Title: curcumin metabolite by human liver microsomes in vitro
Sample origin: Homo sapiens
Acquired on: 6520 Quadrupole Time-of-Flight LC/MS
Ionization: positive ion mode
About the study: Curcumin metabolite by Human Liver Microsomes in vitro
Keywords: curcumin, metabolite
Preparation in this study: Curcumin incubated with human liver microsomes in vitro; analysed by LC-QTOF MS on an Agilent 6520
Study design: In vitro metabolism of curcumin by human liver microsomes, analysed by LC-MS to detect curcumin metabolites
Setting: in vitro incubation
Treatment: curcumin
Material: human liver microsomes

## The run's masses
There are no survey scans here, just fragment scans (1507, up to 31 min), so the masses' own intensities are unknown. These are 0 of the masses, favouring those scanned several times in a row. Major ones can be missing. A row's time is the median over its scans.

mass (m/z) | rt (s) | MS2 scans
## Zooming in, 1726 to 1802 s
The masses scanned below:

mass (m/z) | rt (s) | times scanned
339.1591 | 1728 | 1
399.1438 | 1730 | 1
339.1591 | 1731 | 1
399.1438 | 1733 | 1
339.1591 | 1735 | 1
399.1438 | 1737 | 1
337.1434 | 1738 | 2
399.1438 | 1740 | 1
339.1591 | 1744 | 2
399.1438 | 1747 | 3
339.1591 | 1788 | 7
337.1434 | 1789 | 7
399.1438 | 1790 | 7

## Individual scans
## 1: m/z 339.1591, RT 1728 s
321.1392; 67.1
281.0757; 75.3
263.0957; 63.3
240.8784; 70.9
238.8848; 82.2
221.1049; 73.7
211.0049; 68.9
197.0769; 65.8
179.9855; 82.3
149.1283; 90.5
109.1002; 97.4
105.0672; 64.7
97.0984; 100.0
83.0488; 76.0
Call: Ion formula probably C21H23O4+. Some main peaks are unassigned, so the spectrum may be mixed.

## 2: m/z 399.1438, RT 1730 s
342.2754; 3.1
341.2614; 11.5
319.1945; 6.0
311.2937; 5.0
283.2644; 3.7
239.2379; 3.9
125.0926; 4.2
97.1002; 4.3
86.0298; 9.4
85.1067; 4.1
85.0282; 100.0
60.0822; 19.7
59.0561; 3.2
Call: Ion formula probably C22H23O7+. This scan alone may not settle the call. Confidence 0.78.
Annotated peaks: 85.0282 C4H5O2+; 97.1002 C7H13+

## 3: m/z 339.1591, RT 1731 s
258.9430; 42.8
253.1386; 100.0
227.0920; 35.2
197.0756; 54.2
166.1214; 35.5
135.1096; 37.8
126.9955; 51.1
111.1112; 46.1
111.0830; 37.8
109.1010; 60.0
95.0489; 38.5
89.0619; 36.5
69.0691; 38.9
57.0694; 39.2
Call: Ion formula probably C21H23O4+. This scan alone may not settle the call. Some main peaks are unassigned, so the spectrum may be mixed.

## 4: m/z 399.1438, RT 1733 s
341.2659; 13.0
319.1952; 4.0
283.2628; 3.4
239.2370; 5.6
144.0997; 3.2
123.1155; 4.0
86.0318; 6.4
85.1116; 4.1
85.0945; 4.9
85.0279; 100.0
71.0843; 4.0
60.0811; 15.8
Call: Ion formula probably C22H23O7+. This scan alone may not settle the call. Confidence 0.78.
Annotated peaks: 85.0279 C4H5O2+; 123.1155 C9H15+

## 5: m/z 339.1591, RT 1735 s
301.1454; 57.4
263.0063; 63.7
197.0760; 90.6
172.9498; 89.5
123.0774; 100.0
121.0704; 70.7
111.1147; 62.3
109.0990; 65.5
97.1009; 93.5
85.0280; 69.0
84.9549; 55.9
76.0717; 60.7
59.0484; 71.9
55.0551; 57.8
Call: Ion formula probably C21H23O4+. This scan alone may not settle the call. Some main peaks are unassigned, so the spectrum may be mixed.

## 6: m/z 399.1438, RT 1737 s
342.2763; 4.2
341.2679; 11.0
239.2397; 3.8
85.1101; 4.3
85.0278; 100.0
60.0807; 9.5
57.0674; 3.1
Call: Fragments with one fitting formula: 85.0278 C4H5O2+, 60.0807 C3H10N+. Commonly read as 85.0278 (the acylcarnitine marker), though other structures fit.

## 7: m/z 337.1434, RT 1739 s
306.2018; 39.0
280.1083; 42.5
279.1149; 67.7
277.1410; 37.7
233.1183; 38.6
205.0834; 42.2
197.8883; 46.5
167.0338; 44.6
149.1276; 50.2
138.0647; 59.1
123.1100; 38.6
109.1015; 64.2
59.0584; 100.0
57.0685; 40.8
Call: Fragments with one fitting formula: 149.1276 C6H17N2O2+, 109.1015 C8H13+.

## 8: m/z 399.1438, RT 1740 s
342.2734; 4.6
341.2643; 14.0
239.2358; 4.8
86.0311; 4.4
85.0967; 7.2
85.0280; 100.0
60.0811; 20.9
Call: Fragments with one fitting formula: 85.0280 C4H5O2+, 60.0811 C3H10N+. Commonly read as 85.0280 (the acylcarnitine marker), though other structures fit.

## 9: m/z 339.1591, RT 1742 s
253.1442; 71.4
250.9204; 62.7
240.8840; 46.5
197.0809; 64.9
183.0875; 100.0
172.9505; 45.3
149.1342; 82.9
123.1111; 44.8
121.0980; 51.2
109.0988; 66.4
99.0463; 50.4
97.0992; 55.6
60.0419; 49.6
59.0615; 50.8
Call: Ion formula probably C21H23O4+. This scan alone may not settle the call. Some main peaks are unassigned, so the spectrum may be mixed.

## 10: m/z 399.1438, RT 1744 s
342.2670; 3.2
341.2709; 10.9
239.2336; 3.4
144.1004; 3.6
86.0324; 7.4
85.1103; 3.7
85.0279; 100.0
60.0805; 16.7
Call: Fragments with one fitting formula: 85.0279 C4H5O2+, 60.0805 C3H10N+. Commonly read as 85.0279 (the acylcarnitine marker), though other structures fit.

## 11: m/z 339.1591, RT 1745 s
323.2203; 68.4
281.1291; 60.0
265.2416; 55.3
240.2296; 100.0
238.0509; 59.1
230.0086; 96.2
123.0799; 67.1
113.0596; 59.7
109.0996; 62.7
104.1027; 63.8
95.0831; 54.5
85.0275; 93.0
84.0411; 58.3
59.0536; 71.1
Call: Ion formula probably C21H23O4+. This scan alone may not settle the call. Some main peaks are unassigned, so the spectrum may be mixed.

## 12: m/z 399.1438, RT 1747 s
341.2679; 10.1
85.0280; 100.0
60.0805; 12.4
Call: Fragments with one fitting formula: 85.0280 C4H5O2+, 60.0805 C3H10N+. Commonly read as 85.0280 (the acylcarnitine marker), though other structures fit.

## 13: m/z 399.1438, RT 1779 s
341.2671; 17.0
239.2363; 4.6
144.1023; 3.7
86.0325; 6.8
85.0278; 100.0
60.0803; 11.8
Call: Fragments with one fitting formula: 85.0278 C4H5O2+, 60.0803 C3H10N+. Commonly read as 85.0278 (the acylcarnitine marker), though other structures fit.

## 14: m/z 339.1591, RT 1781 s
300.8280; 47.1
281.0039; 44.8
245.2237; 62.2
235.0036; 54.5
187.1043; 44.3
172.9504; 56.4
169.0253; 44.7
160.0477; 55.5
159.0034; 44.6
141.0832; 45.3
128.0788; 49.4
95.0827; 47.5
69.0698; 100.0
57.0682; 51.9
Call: Ion formula probably C21H23O4+. Some main peaks are unassigned, so the spectrum may be mixed.

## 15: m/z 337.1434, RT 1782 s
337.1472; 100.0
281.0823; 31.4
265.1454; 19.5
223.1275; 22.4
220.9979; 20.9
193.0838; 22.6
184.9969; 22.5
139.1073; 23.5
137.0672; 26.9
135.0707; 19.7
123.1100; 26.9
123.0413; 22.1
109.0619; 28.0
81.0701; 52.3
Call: Fragments with one fitting formula: 81.0701 C6H9+.

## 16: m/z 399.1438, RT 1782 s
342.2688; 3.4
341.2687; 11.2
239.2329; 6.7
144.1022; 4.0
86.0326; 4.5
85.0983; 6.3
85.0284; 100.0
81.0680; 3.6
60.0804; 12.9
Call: Fragments with one fitting formula: 85.0284 C4H5O2+, 60.0804 C3H10N+. Commonly read as 85.0284 (the acylcarnitine marker), though other structures fit.

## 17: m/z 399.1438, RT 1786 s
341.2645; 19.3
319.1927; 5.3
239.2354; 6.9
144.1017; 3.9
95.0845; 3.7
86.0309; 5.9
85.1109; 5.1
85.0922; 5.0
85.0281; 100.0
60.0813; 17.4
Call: Fragments with one fitting formula: 85.0281 C4H5O2+, 60.0813 C3H10N+. Commonly read as 85.0281 (the acylcarnitine marker), though other structures fit.

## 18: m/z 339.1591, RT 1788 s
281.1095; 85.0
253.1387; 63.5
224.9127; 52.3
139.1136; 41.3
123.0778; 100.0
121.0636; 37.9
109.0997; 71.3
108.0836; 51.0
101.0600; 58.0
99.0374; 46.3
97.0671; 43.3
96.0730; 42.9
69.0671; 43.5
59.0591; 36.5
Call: Fragments with one fitting formula: 101.0600 C5H9O2+.

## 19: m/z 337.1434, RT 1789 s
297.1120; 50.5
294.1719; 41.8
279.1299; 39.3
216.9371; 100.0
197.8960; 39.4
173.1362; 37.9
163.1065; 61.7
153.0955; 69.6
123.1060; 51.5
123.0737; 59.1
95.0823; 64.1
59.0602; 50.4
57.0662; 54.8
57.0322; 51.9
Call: Fragments with one fitting formula: 163.1065 C6H15N2O3+, 59.0602 C2H7N2+.

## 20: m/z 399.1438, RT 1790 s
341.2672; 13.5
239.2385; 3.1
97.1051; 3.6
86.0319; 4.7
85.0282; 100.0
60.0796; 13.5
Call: Fragments with one fitting formula: 85.0282 C4H5O2+, 60.0796 C3H10N+. Commonly read as 85.0282 (the acylcarnitine marker), though other structures fit.

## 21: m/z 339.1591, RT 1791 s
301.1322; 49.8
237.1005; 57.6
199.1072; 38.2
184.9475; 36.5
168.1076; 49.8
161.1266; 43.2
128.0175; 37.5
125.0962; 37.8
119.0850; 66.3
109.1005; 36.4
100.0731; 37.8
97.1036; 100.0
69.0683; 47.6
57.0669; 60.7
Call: Fragments with one fitting formula: 125.0962 C8H13O+, 119.0850 C9H11+, 109.1005 C8H13+.

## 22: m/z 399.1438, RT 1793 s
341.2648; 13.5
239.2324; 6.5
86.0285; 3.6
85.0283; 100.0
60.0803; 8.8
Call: Fragments with one fitting formula: 85.0283 C4H5O2+, 60.0803 C3H10N+. Commonly read as 85.0283 (the acylcarnitine marker), though other structures fit.

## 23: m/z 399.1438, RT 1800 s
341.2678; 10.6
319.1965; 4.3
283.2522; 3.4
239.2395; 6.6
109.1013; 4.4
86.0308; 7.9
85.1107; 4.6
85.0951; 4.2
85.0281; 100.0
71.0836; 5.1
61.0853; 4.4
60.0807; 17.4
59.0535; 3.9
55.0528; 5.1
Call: Fragments with one fitting formula: 85.0281 C4H5O2+, 60.0807 C3H10N+. Commonly read as 85.0281 (the acylcarnitine marker), though other structures fit.

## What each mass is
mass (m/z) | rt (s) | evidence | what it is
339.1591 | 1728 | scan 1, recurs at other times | tentatively C21H23O4+ (the spectrum may be mixed) (perhaps background, or a peak's tail)
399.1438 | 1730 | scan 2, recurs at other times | tentatively C22H23O7+ (perhaps background, or a peak's tail)
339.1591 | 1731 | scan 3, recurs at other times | tentatively C21H23O4+ (the spectrum may be mixed) (perhaps background, or a peak's tail)
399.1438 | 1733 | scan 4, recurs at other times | tentatively C22H23O7+ (perhaps background, or a peak's tail)
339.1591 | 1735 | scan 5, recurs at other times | tentatively C21H23O4+ (the spectrum may be mixed) (perhaps background, or a peak's tail)
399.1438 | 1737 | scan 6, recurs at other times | unknown (perhaps background, or a peak's tail)
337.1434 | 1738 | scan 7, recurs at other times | unknown (perhaps background, or a peak's tail)
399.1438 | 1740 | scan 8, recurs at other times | unknown (perhaps background, or a peak's tail)
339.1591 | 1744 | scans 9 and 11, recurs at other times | tentatively C21H23O4+ (the spectrum may be mixed) (perhaps background, or a peak's tail)
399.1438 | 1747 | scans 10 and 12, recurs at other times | unknown (perhaps background, or a peak's tail)
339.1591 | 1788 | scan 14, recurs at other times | tentatively C21H23O4+ (the spectrum may be mixed) (perhaps background, or a peak's tail)
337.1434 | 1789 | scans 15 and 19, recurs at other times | unknown (perhaps background, or a peak's tail)
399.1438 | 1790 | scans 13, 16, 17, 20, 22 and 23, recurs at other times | unknown (perhaps background, or a peak's tail)